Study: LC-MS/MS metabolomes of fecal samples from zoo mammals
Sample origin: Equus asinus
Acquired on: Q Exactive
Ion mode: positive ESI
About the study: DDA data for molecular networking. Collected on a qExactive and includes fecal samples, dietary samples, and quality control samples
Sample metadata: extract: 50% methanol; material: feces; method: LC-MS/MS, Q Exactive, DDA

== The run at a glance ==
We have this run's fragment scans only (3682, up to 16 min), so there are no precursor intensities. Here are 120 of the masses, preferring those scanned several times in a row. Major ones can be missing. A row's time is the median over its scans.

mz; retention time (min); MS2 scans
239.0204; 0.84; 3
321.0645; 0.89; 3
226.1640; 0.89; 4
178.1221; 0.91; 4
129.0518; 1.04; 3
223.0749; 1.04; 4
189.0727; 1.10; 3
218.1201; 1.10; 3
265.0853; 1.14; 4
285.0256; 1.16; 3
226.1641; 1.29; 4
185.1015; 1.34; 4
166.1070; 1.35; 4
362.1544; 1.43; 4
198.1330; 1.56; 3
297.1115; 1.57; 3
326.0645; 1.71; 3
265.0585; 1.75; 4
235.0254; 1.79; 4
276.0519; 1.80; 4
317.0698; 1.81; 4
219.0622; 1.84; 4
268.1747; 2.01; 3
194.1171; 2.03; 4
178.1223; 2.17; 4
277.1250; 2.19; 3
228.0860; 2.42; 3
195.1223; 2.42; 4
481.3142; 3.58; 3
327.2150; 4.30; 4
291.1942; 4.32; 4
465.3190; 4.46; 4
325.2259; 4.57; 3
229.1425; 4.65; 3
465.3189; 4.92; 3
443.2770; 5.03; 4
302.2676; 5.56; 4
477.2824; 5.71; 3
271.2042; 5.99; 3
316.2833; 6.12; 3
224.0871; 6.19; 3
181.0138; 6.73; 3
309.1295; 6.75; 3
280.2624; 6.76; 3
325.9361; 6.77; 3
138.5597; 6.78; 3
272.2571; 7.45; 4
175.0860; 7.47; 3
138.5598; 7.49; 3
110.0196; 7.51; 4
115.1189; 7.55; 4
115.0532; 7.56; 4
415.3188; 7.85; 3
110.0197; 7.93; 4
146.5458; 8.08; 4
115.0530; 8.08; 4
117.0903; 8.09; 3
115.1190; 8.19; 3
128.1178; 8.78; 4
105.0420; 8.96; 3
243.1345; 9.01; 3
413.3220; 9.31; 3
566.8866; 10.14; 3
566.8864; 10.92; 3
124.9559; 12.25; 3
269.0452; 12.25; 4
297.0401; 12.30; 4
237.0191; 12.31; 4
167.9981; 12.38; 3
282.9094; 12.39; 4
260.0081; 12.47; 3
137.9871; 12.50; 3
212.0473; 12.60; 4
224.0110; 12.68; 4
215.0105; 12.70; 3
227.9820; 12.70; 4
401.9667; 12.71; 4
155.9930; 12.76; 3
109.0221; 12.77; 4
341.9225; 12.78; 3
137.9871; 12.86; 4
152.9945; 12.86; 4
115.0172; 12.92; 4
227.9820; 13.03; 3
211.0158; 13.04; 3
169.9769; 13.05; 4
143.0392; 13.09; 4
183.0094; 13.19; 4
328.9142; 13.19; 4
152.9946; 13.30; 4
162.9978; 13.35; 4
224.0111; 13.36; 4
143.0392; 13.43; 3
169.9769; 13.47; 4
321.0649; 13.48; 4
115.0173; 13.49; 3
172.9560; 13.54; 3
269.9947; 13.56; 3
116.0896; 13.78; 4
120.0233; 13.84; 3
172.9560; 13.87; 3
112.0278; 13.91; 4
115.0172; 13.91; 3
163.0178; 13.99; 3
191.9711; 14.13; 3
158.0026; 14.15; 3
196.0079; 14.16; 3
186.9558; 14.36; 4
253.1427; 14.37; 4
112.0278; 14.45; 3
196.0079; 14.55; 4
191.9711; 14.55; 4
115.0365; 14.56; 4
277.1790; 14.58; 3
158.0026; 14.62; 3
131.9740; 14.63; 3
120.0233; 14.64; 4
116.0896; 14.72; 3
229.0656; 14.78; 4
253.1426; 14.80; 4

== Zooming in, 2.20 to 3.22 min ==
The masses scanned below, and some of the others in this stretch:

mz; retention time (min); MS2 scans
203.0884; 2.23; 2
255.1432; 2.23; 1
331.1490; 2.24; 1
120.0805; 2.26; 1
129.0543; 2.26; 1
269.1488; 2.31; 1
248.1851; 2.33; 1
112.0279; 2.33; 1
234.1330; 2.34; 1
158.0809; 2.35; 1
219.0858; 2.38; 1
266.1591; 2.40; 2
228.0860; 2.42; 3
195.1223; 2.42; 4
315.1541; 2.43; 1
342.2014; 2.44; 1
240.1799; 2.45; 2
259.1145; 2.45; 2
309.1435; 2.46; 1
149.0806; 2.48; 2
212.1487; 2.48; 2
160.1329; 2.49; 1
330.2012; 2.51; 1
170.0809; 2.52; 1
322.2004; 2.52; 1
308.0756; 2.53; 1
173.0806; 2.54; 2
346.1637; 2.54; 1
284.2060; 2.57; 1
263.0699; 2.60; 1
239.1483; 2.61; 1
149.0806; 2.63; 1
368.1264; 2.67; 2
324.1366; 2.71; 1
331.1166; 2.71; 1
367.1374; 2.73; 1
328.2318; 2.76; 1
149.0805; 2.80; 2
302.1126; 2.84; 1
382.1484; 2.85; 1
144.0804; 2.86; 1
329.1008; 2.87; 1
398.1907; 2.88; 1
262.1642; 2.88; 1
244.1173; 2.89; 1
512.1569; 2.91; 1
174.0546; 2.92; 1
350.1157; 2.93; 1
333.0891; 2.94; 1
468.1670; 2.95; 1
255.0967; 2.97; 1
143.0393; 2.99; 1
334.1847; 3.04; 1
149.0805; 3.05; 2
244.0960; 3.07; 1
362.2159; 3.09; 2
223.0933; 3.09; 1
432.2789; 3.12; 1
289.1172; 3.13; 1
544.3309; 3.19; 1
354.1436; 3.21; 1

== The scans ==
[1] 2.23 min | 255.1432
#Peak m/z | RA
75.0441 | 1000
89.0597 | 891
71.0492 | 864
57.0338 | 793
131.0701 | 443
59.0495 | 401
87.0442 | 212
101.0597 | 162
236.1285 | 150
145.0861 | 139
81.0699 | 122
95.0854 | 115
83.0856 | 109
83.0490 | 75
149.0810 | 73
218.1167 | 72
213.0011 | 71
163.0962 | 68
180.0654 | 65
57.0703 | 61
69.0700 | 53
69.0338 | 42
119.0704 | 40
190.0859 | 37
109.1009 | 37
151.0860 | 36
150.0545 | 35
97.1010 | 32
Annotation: Ranked ion formulas (unconfirmed): C10H23O7+ 0.81. If right, neutral C10H22O7, [M+H]+. Assuming C10H23O7+: fragments: 89.0597 C4H9O2+, 75.0441 C3H7O2+. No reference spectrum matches.

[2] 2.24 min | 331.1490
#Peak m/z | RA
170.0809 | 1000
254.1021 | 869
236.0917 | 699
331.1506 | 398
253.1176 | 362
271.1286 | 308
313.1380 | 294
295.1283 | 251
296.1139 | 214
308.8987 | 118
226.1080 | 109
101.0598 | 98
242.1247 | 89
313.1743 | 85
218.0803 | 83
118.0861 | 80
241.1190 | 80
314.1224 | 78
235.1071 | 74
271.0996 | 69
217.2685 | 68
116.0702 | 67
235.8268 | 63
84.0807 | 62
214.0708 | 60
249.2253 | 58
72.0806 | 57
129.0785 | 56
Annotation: Peaks explained: 254.1021 C12H16NO5+, 236.0917 C12H14NO4+, 170.0809 C8H12NO3+. C14H23N2O7+; most likely C14H22N2O7 as [M+H]+. No structure assigned. (p = 0.76)

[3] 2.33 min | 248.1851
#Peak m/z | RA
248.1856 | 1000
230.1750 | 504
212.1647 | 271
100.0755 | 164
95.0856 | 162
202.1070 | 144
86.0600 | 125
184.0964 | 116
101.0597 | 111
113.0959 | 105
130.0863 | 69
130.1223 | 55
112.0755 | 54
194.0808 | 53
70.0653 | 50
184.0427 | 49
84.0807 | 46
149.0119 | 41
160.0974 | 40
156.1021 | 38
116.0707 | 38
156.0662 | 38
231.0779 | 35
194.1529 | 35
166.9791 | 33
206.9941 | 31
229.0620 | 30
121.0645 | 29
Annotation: C12H26NO4+; most likely C12H25NO4 as [M+H]+. No structure assigned. (p = 0.86)

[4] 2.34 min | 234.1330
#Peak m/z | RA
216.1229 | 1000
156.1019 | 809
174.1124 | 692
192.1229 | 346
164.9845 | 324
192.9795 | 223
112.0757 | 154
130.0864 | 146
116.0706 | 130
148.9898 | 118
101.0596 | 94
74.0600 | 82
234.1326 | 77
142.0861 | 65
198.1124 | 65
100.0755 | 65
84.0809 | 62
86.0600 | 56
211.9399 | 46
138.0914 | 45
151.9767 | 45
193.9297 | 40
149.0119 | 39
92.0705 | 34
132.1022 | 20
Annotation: Fragment formulas: 216.1229 C10H18NO4+, 174.1124 C8H16NO3+, 156.1019 C8H14NO2+. C10H20NO5+; most likely C10H19NO5 as [M+H]+. No structure assigned. (p = 0.96)

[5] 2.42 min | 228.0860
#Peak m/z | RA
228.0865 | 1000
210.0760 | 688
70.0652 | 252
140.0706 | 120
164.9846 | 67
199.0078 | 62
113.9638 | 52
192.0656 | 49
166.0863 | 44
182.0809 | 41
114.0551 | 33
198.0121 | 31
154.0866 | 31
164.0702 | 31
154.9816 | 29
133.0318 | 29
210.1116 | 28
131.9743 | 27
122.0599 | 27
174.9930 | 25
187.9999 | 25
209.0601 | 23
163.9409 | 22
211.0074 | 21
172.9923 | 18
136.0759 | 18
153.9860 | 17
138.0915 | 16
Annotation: Peaks explained: 210.0760 C10H12NO4+, 140.0706 C7H10NO2+, 70.0652 C4H8N+. Ion formula C10H14NO5+; adduct and structure open. (p = 0.99)

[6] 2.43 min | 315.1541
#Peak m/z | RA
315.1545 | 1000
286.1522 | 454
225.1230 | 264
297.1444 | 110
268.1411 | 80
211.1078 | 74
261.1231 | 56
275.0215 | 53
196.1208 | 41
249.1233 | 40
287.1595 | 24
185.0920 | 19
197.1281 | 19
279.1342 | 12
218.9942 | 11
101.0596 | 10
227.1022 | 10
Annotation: Assigned ions: 297.1444 C14H21N2O5+, 225.1230 C11H17N2O3+, 211.1078 C10H15N2O3+. C14H23N2O6+; most likely C14H22N2O6 as [M+H]+. No structure assigned. (p = 0.91)

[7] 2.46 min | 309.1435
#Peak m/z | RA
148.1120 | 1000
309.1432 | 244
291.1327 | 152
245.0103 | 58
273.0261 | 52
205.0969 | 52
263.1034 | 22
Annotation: Assigned product ions: 205.0969 C11H13N2O2+, 148.1120 C10H14N+. C15H21N2O5+; most likely C15H20N2O5 as [M+H]+. No structure assigned. (p = 0.99) Likely class: Carboxylic acids and derivatives.

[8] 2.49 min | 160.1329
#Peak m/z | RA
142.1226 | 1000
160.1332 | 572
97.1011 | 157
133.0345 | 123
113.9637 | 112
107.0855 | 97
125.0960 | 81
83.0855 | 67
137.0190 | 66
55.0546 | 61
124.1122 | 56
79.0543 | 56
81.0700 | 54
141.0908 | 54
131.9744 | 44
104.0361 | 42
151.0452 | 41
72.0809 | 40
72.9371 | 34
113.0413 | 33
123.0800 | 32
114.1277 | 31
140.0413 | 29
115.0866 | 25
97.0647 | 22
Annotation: Fragment formulas: 142.1226 C8H16NO+, 125.0960 C8H13O+, 107.0855 C8H11+, 97.1011 C7H13+. Ion formula C8H18NO2+; adduct and structure open. (p = 1.00)

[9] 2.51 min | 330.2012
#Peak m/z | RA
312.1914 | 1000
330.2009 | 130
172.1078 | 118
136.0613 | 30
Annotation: Assigned ions: 312.1914 C15H26N3O4+, 172.1078 C7H14N3O2+. Tentative composition C15H28N3O5+. (p = 0.77).
Candidates for C15H27N3O5 [M+H]+, with the chance of each: CC(=CCCC(C(=O)O)C1CN(CC(O)CCO)C(=N)N1)CO: 27%; something else: 73%

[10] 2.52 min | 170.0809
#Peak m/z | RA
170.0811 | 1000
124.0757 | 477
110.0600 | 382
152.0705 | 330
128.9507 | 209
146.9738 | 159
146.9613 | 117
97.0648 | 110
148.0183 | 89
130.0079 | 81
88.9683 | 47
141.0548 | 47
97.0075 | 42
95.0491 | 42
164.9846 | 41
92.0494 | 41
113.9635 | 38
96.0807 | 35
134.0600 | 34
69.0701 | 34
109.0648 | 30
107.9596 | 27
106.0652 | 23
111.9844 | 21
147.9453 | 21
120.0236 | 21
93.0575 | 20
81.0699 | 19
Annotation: Fragments: 152.0705 C8H10NO2+, 124.0757 C7H10NO+, 110.0600 C6H8NO+, 97.0648 C6H9O+. Ion formula C8H12NO3+; adduct and structure open. (p = 0.98)

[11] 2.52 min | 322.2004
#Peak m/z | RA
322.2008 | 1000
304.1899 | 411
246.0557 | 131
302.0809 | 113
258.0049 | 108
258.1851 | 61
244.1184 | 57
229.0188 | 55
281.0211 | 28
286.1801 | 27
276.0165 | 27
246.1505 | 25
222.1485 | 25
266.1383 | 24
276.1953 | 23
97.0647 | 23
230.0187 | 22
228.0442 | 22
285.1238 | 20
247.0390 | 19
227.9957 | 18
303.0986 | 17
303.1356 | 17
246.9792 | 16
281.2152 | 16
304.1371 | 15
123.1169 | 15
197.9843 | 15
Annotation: Ion formula C18H28NO4+; adduct and structure open. (p = 0.96)

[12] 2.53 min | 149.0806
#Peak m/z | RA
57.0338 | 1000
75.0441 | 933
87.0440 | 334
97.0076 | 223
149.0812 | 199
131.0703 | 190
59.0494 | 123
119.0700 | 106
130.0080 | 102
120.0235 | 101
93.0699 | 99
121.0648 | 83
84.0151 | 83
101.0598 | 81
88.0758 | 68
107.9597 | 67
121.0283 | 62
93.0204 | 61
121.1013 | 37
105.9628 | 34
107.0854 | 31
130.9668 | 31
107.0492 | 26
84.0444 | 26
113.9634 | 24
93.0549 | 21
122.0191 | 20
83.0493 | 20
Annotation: Peaks explained: 131.0703 C6H11O3+, 119.0700 C5H11O3+, 87.0440 C4H7O2+, 75.0441 C3H7O2+, 59.0494 C3H7O+, 57.0338 C3H5O+. Ion formula C6H13O4+; adduct and structure open. (p = 0.99)

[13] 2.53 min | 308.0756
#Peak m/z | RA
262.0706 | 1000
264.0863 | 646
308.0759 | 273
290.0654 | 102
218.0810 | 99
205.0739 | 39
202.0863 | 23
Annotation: Fragments: 290.0654 C14H12NO6+, 264.0863 C13H14NO5+, 262.0706 C13H12NO5+. C14H14NO7+; most likely C14H13NO7 as [M+H]+. No structure assigned. (p = 0.89).
Candidates for C14H13NO7 [M+H]+, with the chance of each: CCC1(O)C(=O)OCc2c1cc1n(c2=O)CC(C(=O)O)=C1O: 10%; something else: 90%

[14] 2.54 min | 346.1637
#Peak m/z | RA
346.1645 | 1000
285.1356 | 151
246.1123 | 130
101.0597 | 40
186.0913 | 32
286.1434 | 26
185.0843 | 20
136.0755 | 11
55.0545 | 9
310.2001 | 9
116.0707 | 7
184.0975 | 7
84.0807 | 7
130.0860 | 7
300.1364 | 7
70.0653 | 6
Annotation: The ion is best explained as C19H24NO5+.

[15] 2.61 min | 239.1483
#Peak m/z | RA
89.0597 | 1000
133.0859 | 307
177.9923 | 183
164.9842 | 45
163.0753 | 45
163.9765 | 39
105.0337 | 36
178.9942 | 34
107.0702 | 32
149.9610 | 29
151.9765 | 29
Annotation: Assigned ions: 133.0859 C6H13O3+, 89.0597 C4H9O2+. Ion formula C10H23O6+; adduct and structure open. May be an in-source fragment. (p = 1.00)

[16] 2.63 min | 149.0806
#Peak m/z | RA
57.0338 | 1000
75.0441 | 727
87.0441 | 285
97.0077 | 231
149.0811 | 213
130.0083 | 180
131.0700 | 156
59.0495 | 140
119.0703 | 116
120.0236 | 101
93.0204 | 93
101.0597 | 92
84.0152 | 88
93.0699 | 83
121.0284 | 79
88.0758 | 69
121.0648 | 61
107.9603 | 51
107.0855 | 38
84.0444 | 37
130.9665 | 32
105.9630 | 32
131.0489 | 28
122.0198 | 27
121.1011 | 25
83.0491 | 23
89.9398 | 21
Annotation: Assigned product ions: 75.0441 C3H7O2+, 57.0338 C3H5O+. Ion formula C6H13O4+; adduct and structure open. (p = 0.99)

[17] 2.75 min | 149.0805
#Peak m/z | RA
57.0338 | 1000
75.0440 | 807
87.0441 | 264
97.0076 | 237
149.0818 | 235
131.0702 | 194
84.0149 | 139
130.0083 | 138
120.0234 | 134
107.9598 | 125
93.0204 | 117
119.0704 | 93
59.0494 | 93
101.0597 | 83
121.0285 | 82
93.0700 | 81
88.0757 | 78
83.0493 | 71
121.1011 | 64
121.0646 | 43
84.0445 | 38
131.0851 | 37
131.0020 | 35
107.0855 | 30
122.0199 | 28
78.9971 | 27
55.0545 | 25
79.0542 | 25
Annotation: Assigned product ions: 75.0440 C3H7O2+, 57.0338 C3H5O+. Ion formula C6H13O4+; adduct and structure open. (p = 0.99)

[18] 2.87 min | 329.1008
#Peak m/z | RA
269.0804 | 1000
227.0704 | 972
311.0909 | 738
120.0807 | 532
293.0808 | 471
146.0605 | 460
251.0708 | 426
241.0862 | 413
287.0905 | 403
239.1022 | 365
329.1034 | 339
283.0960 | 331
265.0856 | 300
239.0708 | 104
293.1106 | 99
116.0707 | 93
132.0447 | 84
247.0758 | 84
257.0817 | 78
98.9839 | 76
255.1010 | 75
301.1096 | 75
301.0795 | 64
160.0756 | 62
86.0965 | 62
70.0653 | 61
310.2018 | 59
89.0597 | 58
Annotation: Neutral losses: H2O to 311.0909, 2 H2O to 293.0808, C2H2O to 287.0905, C2H4O2 to 269.0804. Small ions: 120.0807 C8H10N+, 116.0707 C5H10NO2+, 89.0597 C4H9O2+, 86.0965 C5H12N+, 70.0653 C4H8N+. Possible markers: 120.0807 (phenylalanine immonium). Formula: undetermined. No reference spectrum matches.

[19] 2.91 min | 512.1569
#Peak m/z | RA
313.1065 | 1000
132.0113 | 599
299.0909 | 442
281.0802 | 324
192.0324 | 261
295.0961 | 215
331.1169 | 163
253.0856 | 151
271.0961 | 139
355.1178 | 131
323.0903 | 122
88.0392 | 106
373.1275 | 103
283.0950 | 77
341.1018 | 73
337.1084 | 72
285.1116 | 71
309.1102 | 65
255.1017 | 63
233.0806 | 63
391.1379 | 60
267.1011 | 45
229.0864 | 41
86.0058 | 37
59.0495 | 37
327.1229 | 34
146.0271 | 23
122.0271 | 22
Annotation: Tentative composition C23H30NO10S+. (p = 0.60)

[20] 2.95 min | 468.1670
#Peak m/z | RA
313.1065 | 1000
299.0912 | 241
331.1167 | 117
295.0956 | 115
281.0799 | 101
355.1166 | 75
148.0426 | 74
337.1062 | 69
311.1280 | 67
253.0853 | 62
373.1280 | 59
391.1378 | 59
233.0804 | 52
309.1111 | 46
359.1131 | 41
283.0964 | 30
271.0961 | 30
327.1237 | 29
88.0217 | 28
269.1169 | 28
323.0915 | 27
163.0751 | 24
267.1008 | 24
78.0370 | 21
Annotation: Ranked ion formulas (unconfirmed): C22H30NO8S+ 0.35. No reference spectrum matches.

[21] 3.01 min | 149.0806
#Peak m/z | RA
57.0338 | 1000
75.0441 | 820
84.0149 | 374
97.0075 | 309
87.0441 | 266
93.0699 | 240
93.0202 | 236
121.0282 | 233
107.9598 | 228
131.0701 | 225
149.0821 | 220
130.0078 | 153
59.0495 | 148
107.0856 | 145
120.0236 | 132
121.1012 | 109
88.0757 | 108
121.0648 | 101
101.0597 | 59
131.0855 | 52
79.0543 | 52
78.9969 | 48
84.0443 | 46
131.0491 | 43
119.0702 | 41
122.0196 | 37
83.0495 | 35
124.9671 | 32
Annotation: Peaks explained: 75.0441 C3H7O2+, 57.0338 C3H5O+. Ion formula C6H13O4+; adduct and structure open. (p = 0.99)

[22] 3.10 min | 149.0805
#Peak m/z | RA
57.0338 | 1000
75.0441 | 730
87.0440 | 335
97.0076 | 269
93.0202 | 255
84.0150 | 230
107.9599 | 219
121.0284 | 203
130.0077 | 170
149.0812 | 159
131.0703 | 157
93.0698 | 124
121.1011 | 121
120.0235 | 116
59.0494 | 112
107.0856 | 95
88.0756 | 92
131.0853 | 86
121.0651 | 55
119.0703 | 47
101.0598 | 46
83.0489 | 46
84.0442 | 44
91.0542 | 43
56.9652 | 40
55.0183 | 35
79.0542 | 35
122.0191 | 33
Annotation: Fragments: 131.0703 C6H11O3+, 119.0703 C5H11O3+, 87.0440 C4H7O2+, 75.0441 C3H7O2+, 59.0494 C3H7O+, 57.0338 C3H5O+. Ion formula C6H13O4+; adduct and structure open. (p = 0.99)

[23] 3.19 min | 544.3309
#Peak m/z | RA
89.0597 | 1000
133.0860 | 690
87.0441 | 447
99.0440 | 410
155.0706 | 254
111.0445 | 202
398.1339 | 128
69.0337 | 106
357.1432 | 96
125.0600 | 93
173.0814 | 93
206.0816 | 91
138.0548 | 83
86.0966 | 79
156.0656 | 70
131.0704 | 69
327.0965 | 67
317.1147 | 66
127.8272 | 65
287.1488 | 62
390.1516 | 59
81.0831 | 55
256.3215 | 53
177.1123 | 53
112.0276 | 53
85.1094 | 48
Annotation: Fragment formulas: 155.0706 C8H11O3+, 133.0860 C6H13O3+, 111.0445 C6H7O2+, 99.0440 C5H7O2+, 89.0597 C4H9O2+, 87.0441 C4H7O2+. Tentative composition C24H50NO12+. (p = 0.75)

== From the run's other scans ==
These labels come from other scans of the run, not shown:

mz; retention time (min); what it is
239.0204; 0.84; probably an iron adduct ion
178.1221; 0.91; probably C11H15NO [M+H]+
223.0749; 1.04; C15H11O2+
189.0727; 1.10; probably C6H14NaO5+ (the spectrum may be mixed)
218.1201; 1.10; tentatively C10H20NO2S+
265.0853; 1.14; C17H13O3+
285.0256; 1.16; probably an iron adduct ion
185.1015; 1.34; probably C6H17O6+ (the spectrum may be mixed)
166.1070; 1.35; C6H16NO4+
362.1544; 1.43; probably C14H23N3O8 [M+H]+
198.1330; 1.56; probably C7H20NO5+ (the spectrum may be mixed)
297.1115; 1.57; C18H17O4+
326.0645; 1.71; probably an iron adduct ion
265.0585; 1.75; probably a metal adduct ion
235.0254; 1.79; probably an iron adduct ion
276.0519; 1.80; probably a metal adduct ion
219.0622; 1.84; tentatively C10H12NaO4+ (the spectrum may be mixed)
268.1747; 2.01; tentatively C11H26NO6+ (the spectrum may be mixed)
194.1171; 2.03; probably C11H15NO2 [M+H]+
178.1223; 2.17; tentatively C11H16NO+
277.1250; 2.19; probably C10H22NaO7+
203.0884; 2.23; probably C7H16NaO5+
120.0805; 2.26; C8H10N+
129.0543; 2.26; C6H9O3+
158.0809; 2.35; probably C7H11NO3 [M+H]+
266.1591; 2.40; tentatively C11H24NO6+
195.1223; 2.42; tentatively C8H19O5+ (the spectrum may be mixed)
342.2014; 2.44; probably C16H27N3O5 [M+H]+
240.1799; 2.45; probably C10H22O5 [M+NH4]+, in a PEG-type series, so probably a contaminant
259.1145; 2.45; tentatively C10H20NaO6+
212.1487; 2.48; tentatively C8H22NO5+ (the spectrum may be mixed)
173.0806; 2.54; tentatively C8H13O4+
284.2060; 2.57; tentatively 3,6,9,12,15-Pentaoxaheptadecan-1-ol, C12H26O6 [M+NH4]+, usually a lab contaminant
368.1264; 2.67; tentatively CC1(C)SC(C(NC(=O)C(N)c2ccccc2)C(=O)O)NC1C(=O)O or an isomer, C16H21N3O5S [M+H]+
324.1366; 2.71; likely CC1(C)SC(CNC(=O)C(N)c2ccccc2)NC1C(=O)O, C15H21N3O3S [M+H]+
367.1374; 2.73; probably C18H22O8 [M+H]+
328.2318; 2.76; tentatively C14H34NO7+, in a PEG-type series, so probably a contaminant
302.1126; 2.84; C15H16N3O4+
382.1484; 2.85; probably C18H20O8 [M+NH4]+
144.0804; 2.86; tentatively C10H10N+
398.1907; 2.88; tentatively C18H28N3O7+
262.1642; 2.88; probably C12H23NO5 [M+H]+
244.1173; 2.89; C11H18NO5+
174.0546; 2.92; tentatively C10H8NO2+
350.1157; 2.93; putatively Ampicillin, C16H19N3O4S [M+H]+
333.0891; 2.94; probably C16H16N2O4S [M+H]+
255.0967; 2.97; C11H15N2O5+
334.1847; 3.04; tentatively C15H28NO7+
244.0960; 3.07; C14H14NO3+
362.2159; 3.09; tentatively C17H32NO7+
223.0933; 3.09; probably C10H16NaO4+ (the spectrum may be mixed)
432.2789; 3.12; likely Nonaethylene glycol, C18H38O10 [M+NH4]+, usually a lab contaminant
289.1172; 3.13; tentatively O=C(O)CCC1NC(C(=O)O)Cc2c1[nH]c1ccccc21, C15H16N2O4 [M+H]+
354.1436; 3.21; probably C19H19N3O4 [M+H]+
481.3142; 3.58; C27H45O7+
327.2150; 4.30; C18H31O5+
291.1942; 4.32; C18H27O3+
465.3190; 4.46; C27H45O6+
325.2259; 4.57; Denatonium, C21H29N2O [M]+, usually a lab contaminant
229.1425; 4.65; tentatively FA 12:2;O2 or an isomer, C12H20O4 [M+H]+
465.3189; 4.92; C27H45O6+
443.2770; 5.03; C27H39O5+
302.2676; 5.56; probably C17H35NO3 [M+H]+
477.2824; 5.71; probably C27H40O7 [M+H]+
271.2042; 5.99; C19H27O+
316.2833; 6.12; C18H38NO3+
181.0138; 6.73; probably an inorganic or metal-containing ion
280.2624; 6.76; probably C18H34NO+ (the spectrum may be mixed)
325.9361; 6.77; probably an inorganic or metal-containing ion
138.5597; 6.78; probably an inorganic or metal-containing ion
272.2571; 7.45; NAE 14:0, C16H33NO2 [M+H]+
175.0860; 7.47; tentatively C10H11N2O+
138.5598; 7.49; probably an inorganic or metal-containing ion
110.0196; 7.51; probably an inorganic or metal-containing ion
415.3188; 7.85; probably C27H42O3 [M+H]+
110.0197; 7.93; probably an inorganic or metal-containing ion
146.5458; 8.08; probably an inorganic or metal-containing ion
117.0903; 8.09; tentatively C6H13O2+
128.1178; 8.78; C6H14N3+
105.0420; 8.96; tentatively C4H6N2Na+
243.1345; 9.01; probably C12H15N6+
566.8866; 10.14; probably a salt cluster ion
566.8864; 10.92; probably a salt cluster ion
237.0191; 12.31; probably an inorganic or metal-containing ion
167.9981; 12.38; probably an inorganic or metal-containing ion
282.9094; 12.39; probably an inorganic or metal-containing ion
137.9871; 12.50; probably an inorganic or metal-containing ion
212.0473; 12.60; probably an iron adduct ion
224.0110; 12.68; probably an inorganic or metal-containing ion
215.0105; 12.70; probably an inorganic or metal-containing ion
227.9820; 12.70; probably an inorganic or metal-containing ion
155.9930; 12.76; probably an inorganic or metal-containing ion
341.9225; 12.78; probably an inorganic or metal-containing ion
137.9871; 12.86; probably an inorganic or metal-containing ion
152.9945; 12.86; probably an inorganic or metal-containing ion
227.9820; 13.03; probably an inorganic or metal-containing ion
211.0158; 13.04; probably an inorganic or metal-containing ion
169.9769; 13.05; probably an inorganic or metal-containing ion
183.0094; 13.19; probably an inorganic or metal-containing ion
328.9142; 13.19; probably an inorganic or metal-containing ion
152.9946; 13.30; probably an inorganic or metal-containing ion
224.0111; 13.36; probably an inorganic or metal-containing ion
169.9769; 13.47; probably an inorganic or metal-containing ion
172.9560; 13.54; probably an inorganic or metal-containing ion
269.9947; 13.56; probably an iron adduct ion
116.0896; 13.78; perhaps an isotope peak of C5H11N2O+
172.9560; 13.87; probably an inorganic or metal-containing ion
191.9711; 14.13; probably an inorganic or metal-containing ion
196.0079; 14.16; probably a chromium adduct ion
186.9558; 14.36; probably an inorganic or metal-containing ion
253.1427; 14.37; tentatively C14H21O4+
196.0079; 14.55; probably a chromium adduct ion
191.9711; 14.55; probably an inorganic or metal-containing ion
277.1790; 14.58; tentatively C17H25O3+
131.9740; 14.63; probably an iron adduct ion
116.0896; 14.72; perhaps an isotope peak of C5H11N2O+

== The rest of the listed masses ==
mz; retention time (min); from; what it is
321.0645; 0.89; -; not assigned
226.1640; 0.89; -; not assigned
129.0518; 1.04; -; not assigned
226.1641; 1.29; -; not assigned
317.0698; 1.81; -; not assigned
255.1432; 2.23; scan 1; not assigned
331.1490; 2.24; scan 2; probably C14H22N2O7 [M+H]+
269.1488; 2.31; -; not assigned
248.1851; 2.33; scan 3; probably C12H25NO4 [M+H]+
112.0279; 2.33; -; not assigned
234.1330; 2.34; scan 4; probably C10H19NO5 [M+H]+
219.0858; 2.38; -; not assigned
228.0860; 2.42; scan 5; C10H14NO5+
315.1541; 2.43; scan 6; probably C14H22N2O6 [M+H]+
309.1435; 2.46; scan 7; probably C15H20N2O5 [M+H]+
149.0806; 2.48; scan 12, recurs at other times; C6H13O4+ (perhaps background, or a peak's tail)
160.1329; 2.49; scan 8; C8H18NO2+
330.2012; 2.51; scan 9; tentatively C15H28N3O5+
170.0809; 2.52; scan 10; C8H12NO3+
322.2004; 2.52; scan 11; C18H28NO4+
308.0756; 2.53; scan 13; probably C14H13NO7 [M+H]+
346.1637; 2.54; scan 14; C19H24NO5+
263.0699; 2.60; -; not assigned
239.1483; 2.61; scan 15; C10H23O6+
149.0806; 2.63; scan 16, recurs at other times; C6H13O4+ (perhaps background, or a peak's tail)
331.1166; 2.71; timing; probably [M+H-2H2O]+ of the molecule that gives 367.1374 (C18H22O8)
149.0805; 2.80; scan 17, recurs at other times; C6H13O4+ (perhaps background, or a peak's tail)
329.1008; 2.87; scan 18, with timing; probably [M+H-2H2O]+ of the molecule that gives 382.1484 (C18H20O8)
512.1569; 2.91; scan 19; tentatively C23H30NO10S+
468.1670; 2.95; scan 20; not assigned
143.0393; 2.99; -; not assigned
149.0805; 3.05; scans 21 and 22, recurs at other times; C6H13O4+ (perhaps background, or a peak's tail)
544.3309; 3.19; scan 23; tentatively C24H50NO12+
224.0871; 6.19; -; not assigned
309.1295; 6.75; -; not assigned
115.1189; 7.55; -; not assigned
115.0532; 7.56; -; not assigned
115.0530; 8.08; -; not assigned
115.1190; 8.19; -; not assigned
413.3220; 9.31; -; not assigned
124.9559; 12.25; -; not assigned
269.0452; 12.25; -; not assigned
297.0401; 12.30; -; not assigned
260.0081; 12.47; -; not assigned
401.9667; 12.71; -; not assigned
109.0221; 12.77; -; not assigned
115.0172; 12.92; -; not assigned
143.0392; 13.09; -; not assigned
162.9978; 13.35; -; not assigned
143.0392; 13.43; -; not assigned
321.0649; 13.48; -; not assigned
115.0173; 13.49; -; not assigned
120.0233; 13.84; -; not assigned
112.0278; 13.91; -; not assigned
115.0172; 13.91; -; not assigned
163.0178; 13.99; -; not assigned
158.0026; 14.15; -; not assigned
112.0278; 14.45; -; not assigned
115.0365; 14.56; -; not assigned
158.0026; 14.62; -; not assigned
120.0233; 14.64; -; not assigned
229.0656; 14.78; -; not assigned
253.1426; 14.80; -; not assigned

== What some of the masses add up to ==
- At 2.73 min, 2 masses probably come from one molecule, C18H22O8: 367.1374 [M+H]+ and 331.1166 [M+H-2H2O]+.
- At 2.85 min, 2 masses probably come from one molecule, C18H20O8: 382.1484 [M+NH4]+ and 329.1008 [M+H-2H2O]+.